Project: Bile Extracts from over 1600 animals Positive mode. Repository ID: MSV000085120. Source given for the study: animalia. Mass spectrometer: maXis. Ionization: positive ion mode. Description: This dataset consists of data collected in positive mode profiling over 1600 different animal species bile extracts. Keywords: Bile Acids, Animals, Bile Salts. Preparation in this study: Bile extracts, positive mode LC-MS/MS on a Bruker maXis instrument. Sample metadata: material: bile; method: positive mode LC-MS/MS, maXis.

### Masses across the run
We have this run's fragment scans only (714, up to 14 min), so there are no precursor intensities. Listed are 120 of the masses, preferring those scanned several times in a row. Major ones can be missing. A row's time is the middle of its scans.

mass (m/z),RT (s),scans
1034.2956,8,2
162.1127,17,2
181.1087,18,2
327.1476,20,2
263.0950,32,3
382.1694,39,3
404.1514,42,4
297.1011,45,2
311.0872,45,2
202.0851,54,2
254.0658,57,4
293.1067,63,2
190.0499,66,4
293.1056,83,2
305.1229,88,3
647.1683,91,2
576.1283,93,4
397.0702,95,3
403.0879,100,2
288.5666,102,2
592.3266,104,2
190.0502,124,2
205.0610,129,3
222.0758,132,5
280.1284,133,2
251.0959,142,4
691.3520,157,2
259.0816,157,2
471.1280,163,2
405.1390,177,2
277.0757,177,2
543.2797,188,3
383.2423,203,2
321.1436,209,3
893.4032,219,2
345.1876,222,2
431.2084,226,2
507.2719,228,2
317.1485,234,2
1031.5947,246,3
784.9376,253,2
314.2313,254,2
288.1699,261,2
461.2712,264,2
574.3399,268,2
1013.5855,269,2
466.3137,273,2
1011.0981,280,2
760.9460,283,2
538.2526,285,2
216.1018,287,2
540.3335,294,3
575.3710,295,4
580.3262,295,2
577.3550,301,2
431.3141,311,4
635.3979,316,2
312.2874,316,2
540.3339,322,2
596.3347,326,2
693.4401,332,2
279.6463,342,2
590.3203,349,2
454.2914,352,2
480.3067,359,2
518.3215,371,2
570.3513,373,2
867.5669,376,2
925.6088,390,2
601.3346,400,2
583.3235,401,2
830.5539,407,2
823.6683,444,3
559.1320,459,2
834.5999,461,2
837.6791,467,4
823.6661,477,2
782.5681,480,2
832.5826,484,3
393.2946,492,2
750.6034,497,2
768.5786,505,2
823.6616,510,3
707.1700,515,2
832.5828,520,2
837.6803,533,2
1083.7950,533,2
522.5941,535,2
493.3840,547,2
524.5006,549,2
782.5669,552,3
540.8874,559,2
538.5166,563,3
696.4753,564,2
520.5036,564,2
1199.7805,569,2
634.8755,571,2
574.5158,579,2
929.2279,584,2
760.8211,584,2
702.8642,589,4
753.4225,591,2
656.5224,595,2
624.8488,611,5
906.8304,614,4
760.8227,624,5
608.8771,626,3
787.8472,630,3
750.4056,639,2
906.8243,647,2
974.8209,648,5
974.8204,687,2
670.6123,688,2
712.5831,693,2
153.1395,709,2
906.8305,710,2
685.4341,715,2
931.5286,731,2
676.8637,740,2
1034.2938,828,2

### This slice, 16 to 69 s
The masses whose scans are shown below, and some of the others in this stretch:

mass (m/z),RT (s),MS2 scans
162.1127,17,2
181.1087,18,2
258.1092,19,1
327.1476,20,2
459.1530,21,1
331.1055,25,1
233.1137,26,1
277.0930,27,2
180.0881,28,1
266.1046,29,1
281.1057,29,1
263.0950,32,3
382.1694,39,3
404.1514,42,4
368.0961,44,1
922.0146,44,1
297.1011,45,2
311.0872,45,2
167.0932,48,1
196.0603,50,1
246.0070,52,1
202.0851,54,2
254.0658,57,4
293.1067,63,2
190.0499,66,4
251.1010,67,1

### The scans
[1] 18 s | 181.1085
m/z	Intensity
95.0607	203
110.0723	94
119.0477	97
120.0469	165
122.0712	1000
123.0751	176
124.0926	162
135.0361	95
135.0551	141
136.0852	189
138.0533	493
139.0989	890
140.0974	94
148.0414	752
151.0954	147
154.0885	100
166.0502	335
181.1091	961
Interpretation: Neutral losses: C2H2O to 139.0989. By mass alone: 95.0607 C5H7N2+.

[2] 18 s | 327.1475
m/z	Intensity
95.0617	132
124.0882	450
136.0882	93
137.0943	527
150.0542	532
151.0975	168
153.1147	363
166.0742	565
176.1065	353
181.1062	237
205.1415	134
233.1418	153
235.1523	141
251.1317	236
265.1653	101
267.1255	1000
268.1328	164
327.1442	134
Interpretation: Neutral losses: C2H4O2 to 267.1255. By mass alone: 95.0617 C5H7N2+.

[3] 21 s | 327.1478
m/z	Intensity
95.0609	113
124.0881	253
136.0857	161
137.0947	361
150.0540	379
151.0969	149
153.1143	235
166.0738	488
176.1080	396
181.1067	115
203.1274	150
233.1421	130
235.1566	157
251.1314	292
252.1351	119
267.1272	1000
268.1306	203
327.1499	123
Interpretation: Tentative formulas, best first: C14H23N4O3S+ 0.10. Neutral losses: C2H4O2 to 267.1272. By mass alone: 95.0609 C5H7N2+.

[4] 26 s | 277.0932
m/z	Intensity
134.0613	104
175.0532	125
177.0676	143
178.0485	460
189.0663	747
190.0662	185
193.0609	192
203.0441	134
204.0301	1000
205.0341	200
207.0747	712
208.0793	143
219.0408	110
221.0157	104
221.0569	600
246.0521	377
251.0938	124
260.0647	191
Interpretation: Tentative formulas, best first: C12H13N4O4+ 0.58; C10H18N2O5P+ 0.31. The first would be C12H12N4O4 as [M+H]+. Assuming C12H13N4O4+: assigned ions: 260.0647 C12H10N3O4+, 246.0521 C11H8N3O4+, 221.0569 C10H9N2O4+, 219.0408 C10H7N2O4+, 207.0747 C10H11N2O3+, 204.0301 C10H6NO4+, 203.0441 C10H7N2O3+, 193.0609 C9H9N2O3+, 189.0663 C10H9N2O2+, 177.0676 C9H9N2O2+, 134.0613 C8H8NO+. Neutral losses: CH5N to 246.0521.

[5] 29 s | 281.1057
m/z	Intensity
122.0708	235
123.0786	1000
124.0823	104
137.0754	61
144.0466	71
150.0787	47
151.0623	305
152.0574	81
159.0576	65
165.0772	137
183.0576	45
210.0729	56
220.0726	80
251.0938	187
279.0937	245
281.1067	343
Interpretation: Ion formula C12H17N4O2S+; adduct and structure open. Another ion of the same compound would help confirm this. (p = 0.93).
Peaks: 122.0708 = C6H8N3+ (loss of C6H9NO2S) | 137.0754 = C4H13N2OS+ (loss of C8H4N2O) | 151.0623 = C6H7N4O+ (loss of C6H10OS) | 159.0576 = C6H11N2OS+ (loss of C6H6N2O) | 165.0772 = C7H9N4O+ (loss of C5H8OS) | 183.0576 = C8H11N2OS+ (loss of C4H6N2O) | 251.0938 = C11H15N4OS+ (loss of CH2O) | 281.1067 = precursor

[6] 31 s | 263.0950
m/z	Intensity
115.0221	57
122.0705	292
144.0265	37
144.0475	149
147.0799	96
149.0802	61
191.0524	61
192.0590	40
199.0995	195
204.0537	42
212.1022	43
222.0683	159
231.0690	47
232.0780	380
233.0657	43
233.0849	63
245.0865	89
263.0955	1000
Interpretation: Ion formula C12H15N4OS+; adduct and structure open. (p = 1.00).
Peaks: 115.0221 = C5H7OS+ (loss of C7H8N4) | 122.0705 = C6H8N3+ (loss of C6H7NOS) | 144.0475 = C6H10NOS+ (loss of C6H5N3) | 147.0799 = C10H11O+ (loss of C2H4N4S) | 192.0590 = C9H10N3S+ (loss of C3H5NO) | 222.0683 = C10H12N3OS+ (loss of C2H3N) | 231.0690 = C11H11N4S+ (loss of CH4O) | 233.0849 = C11H13N4S+ (loss of CH2O) | 245.0865 = C12H13N4S+ (loss of H2O) | 263.0955 = precursor

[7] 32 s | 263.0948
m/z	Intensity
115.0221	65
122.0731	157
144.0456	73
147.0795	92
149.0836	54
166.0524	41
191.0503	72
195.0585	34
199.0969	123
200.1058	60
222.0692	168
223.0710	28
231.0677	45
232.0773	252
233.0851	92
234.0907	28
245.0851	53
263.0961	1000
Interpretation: Formula C12H14N4OS, ion [M+H]+. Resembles Thiochrome (CC1=C(CCO)SC2=Nc3nc(C)ncc3CN21) but not peak for peak; possibly an isomer.
Peaks: 115.0221 = C5H7OS+ (loss of C7H8N4) | 147.0795 = C10H11O+ (loss of C2H4N4S) | 195.0585 = C9H11N2OS+ (loss of C3H4N2) | 199.0969 = C11H11N4+ (loss of CH4OS) | 222.0692 = C10H12N3OS+ (loss of C2H3N) | 231.0677 = C11H11N4S+ (loss of CH4O) | 233.0851 = C11H13N4S+ (loss of CH2O) | 245.0851 = C12H13N4S+ (loss of H2O) | 263.0961 = precursor

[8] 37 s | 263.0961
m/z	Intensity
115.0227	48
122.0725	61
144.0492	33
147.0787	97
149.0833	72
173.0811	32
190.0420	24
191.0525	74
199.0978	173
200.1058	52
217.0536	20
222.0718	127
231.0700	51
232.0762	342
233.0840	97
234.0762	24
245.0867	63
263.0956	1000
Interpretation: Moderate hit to Thiochrome, CC1=C(CCO)SC2=Nc3nc(C)ncc3CN21; C12H14N4OS as [M+H]+. The formula is firmer than the structure.
Peaks: 115.0227 = C5H7OS+ (loss of C7H8N4) | 173.0811 = C9H9N4+ (loss of C3H6OS) | 190.0420 = C9H8N3S+ (loss of C3H7NO) | 199.0978 = C11H11N4+ (loss of CH4OS) | 217.0536 = C10H9N4S+ (loss of C2H6O) | 222.0718 = C10H12N3OS+ (loss of C2H3N) | 231.0700 = C11H11N4S+ (loss of CH4O) | 233.0840 = C11H13N4S+ (loss of CH2O) | 245.0867 = C12H13N4S+ (loss of H2O) | 263.0956 = precursor

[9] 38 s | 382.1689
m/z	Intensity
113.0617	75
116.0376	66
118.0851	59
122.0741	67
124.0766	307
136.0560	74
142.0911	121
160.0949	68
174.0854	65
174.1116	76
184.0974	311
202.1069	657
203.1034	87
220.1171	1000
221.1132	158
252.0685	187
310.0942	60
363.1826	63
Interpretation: Tentatively CC(C)(COC1OC(CO)C(O)C(O)C1O)C(O)C(=O)NCCC(=O)O or a related isomer (C15H27NO10, [M+H]+). A better scan would help confirm this. (p = 0.53).
Peaks: 118.0851 = C5H12NO2+ | 124.0766 = C7H10NO+ | 174.1116 = C8H16NO3+ | 184.0974 = C9H14NO3+ (loss of C6H14O7) | 202.1069 = C9H16NO4+ (loss of C6H12O6) | 220.1171 = C9H18NO5+ (loss of C6H10O5)
Ranked candidates for C15H27NO10 [M+H]+: CC(C)(COC1OC(CO)C(O)C(O)C1O)C(O)C(=O)NCCC(=O)O, p=0.22 | none of these, p=0.78

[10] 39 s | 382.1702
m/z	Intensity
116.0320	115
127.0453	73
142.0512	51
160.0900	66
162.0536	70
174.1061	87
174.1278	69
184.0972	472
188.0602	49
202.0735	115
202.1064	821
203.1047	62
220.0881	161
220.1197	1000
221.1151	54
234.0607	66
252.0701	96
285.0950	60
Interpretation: Tentatively CC(C)(COC1OC(CO)C(O)C(O)C1O)C(O)C(=O)NCCC(=O)O or a related isomer (C15H27NO10, [M+H]+). A better scan would help confirm this. (p = 0.53).
Peaks: 142.0512 = C6H8NO3+ | 162.0536 = C9H8NO2+ | 174.1278 = C12H16N+ | 184.0972 = C9H14NO3+ (loss of C6H14O7) | 202.1064 = C9H16NO4+ (loss of C6H12O6) | 203.1047 = C13H15O2+ | 220.1197 = C9H18NO5+ (loss of C6H10O5) | 221.1151 = C13H17O3+ | 234.0607 = C8H12NO7+ (loss of C7H16O3) | 252.0701 = C8H14NO8+ (loss of C7H14O2) | 285.0950 = C13H17O7+
Ranked candidates for C15H27NO10 [M+H]+: CC(C)(COC1OC(CO)C(O)C(O)C1O)C(O)C(=O)NCCC(=O)O, p=0.22 | none of these, p=0.78

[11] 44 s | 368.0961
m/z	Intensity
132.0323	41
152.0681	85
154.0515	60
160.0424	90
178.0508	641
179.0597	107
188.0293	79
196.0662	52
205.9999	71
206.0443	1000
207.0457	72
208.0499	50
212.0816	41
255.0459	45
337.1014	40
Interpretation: Likely formula C16H17NO9 ([M+H]+, ion C16H18NO9+). (p = 0.93).
Peaks: 154.0515 = C7H8NO3+ | 178.0508 = C9H8NO3+ (loss of C7H10O6) | 206.0443 = C10H8NO4+ (loss of C6H10O5)
Ranked candidates for C16H17NO9 [M+H]+: Xanthurenate-8-O-glucoside, O=C(O)c1cc(O)c2cccc(OC3OC(CO)C(O)C(O)C3O)c2n1, p=0.14 | none of these, p=0.86

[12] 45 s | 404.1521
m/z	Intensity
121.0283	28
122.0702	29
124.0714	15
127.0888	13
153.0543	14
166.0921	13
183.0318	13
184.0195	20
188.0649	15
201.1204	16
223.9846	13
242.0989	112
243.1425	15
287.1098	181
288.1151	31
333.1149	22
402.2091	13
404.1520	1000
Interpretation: Comes out with scan 9, and the two masses fit one molecule, C15H27NO10, as [M+H]+ there and [M+Na]+ here. That would make the ion C15H27NNaO10+.
Peaks: 121.0283 = C7H5O2+ | 153.0543 = C8H9O3+ | 242.0989 = C9H17NNaO5+ (loss of C6H10O5) | 404.1520 = precursor
Ranked candidates for C15H27NO10 [M+Na]+: CC(C)(COC1OC(CO)C(O)C(O)C1O)C(O)C(=O)NCCC(=O)O, p=0.15 | none of these, p=0.85

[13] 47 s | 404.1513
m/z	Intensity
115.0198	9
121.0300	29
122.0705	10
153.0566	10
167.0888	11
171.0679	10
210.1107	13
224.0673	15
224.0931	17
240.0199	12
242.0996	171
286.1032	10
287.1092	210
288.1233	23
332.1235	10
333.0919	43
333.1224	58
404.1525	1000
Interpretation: Appears at about the same time as scan 9, and the two masses fit one molecule, C15H27NO10, as [M+H]+ there and [M+Na]+ here. That would make the ion C15H27NNaO10+.
Peaks: 121.0300 = C7H5O2+ | 242.0996 = C9H17NNaO5+ (loss of C6H10O5) | 287.1092 = C11H20NaO7+ (loss of C4H7NO3) | 404.1525 = precursor
Ranked candidates for C15H27NO10 [M+Na]+: CC(C)(COC1OC(CO)C(O)C(O)C1O)C(O)C(=O)NCCC(=O)O, p=0.18 | none of these, p=0.82

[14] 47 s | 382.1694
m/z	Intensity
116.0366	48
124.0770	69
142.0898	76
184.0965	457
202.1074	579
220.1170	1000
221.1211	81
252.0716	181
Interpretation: Tentatively CC(C)(COC1OC(CO)C(O)C(O)C1O)C(O)C(=O)NCCC(=O)O or a related isomer (C15H27NO10, [M+H]+). (p = 0.55).
Peaks: 124.0770 = C7H10NO+ | 184.0965 = C9H14NO3+ (loss of C6H14O7) | 202.1074 = C9H16NO4+ (loss of C6H12O6) | 220.1170 = C9H18NO5+ (loss of C6H10O5) | 252.0716 = C8H14NO8+ (loss of C7H14O2)
Ranked candidates for C15H27NO10 [M+H]+: CC(C)(COC1OC(CO)C(O)C(O)C1O)C(O)C(=O)NCCC(=O)O, p=0.23 | none of these, p=0.77

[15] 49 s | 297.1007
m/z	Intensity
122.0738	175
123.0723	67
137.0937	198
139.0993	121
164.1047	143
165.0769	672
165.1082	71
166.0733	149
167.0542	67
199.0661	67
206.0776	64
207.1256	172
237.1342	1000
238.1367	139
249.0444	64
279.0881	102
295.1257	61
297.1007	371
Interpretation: Tentative formulas, best first: C12H17N4O3S+ 0.21.

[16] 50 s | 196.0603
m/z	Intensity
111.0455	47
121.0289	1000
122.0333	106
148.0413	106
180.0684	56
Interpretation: Ion formula C9H10NO4+; adduct and structure open. (p = 1.00).
Peaks: 111.0455 = C6H7O2+ (loss of C3H3NO2) | 121.0289 = C7H5O2+ (loss of C2H5NO2)

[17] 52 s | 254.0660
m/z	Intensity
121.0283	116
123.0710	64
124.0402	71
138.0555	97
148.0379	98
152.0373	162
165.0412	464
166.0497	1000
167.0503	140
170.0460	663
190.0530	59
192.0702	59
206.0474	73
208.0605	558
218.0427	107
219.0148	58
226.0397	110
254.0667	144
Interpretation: Likely formula C11H11NO6 ([M+H]+, ion C11H12NO6+). (p = 0.81).
Peaks: 121.0283 = C7H5O2+ (loss of C4H7NO4) | 124.0402 = C6H6NO2+ (loss of C5H6O4) | 138.0555 = C7H8NO2+ (loss of C4H4O4) | 148.0379 = C8H6NO2+ (loss of C3H6O4) | 166.0497 = C8H8NO3+ (loss of C3H4O3) | 170.0460 = C7H8NO4+ (loss of C4H4O2) | 208.0605 = C10H10NO4+ (loss of CH2O2) | 218.0427 = C11H8NO4+ (loss of 2 H2O) | 254.0667 = precursor

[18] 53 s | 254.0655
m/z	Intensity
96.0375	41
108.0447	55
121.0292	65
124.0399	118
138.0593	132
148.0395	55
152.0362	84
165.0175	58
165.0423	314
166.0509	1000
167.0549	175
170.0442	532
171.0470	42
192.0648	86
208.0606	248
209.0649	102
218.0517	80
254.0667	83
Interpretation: Likely formula C11H11NO6 ([M+H]+, ion C11H12NO6+). (p = 0.80).
Peaks: 108.0447 = C6H6NO+ (loss of C5H6O5) | 121.0292 = C7H5O2+ (loss of C4H7NO4) | 124.0399 = C6H6NO2+ (loss of C5H6O4) | 148.0395 = C8H6NO2+ (loss of C3H6O4) | 165.0175 = C8H5O4+ (loss of C3H7NO2) | 166.0509 = C8H8NO3+ (loss of C3H4O3) | 170.0442 = C7H8NO4+ (loss of C4H4O2) | 192.0648 = C10H10NO3+ (loss of CH2O3) | 208.0606 = C10H10NO4+ (loss of CH2O2) | 254.0667 = precursor

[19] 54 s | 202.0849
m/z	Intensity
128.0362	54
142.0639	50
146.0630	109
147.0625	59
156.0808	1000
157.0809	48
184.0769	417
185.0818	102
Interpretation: Ion C12H12NO2+; neutral C12H11NO2, RDBE 8; structure open.
Peaks: 142.0639 = C10H8N+ (loss of C2H4O2) | 156.0808 = C11H10N+ (loss of CH2O2) | 184.0769 = C12H10NO+ (loss of H2O)

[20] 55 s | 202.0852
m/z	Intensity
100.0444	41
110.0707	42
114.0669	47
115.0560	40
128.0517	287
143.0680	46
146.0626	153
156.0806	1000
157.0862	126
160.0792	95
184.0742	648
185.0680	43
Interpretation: Tentative formulas, best first: C12H12NO2+ 0.98. The first would be C12H11NO2 as [M+H]+. Neutral losses: H2O to 184.0742, CH2O2 to 156.0806.

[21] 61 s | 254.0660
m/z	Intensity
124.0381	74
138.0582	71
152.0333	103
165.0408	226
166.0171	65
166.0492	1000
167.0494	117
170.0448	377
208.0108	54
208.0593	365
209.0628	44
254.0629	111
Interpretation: Likely formula C11H11NO6 ([M+H]+, ion C11H12NO6+). (p = 0.81).
Peaks: 124.0381 = C6H6NO2+ (loss of C5H6O4) | 152.0333 = C7H6NO3+ (loss of C4H6O3) | 165.0408 = C5H9O6+ (loss of C6H3N) | 166.0492 = C8H8NO3+ (loss of C3H4O3) | 170.0448 = C7H8NO4+ (loss of C4H4O2) | 208.0593 = C10H10NO4+ (loss of CH2O2)

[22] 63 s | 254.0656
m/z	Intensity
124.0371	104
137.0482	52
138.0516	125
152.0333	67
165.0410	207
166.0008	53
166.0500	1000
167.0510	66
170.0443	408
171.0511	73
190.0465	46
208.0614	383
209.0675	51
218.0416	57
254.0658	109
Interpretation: Likely formula C11H11NO6 ([M+H]+, ion C11H12NO6+). (p = 0.81).
Peaks: 152.0333 = C7H6NO3+ (loss of C4H6O3) | 165.0410 = C5H9O6+ (loss of C6H3N) | 166.0500 = C8H8NO3+ (loss of C3H4O3) | 170.0443 = C7H8NO4+ (loss of C4H4O2) | 208.0614 = C10H10NO4+ (loss of CH2O2) | 254.0658 = precursor

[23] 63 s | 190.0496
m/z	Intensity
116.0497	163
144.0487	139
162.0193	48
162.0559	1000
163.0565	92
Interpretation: Likely Kynurenic acid, O=C(O)c1cc(=O)c2ccccc2[nH]1 (C10H7NO3, [M+H]+). (p = 0.79).
Peaks: 116.0497 = C8H6N+ (loss of C2H2O3) | 162.0559 = C9H8NO2+ (loss of CO)
Ranked candidates for C10H7NO3 [M+H]+: Kynurenic acid, O=C(O)c1cc(=O)c2ccccc2[nH]1, p=0.79 | 8-hydroxy-2-quinolinecarboxylic acid, O=C(O)c1ccc2cccc(O)c2n1, p=0.05 | none of these, p=0.16

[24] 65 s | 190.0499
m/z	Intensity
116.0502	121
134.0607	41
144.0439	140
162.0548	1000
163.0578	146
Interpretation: Likely Kynurenic acid, O=C(O)c1cc(=O)c2ccccc2[nH]1 (C10H7NO3, [M+H]+). (p = 0.80). Likely class: Quinolines and derivatives.
Peaks: 116.0502 = C8H6N+ (loss of C2H2O3) | 134.0607 = C8H8NO+ (loss of C2O2) | 144.0439 = C9H6NO+ (loss of CH2O2) | 162.0548 = C9H8NO2+ (loss of CO)
Ranked candidates for C10H7NO3 [M+H]+: Kynurenic acid, O=C(O)c1cc(=O)c2ccccc2[nH]1, p=0.80 | 8-hydroxy-2-quinolinecarboxylic acid, O=C(O)c1ccc2cccc(O)c2n1, p=0.05 | none of these, p=0.15

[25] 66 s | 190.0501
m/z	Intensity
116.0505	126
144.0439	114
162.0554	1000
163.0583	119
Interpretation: Likely Kynurenic acid, O=C(O)c1cc(=O)c2ccccc2[nH]1 (C10H7NO3, [M+H]+). (p = 0.80).
Peaks: 116.0505 = C8H6N+ (loss of C2H2O3) | 144.0439 = C9H6NO+ (loss of CH2O2) | 162.0554 = C9H8NO2+ (loss of CO)
Ranked candidates for C10H7NO3 [M+H]+: Kynurenic acid, O=C(O)c1cc(=O)c2ccccc2[nH]1, p=0.80 | 8-hydroxy-2-quinolinecarboxylic acid, O=C(O)c1ccc2cccc(O)c2n1, p=0.05 | none of these, p=0.15

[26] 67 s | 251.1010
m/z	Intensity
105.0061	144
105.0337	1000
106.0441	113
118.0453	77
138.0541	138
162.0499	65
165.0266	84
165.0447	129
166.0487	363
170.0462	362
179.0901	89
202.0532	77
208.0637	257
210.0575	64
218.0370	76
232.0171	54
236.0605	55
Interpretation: Tentative formulas, best first: C12H15N2O4+ 0.38.

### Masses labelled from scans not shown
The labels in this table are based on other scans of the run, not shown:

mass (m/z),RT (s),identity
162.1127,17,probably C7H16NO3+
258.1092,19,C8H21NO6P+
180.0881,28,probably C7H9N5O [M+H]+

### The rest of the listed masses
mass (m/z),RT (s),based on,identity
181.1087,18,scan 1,not assigned
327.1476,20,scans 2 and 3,not assigned
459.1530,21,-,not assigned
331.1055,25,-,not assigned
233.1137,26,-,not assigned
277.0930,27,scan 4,not assigned
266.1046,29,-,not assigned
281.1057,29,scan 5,probably C12H17N4O2S+
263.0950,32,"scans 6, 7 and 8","tentatively Thiochrome or an isomer, C12H14N4OS [M+H]+"
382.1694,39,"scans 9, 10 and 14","tentatively CC(C)(COC1OC(CO)C(O)C(O)C1O)C(O)C(=O)NCCC(=O)O or an isomer, C15H27NO10 [M+H]+"
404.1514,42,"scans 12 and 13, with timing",probably [M+Na]+ of the molecule that gives 382.1694 (C15H27NO10)
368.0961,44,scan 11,probably C16H17NO9 [M+H]+
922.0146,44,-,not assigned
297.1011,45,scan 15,not assigned
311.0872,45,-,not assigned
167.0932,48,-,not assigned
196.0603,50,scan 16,C9H10NO4+
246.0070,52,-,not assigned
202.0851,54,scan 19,C12H12NO2+
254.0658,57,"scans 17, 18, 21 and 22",probably C11H11NO6 [M+H]+
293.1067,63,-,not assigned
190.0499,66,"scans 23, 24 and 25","likely Kynurenic acid, C10H7NO3 [M+H]+"
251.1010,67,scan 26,not assigned

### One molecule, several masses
- At 39 s, 2 masses probably come from one molecule, tentatively CC(C)(COC1OC(CO)C(O)C(O)C1O)C(O)C(=O)NCCC(=O)O or an isomer (C15H27NO10): 382.1694 [M+H]+ and 404.1514 [M+Na]+.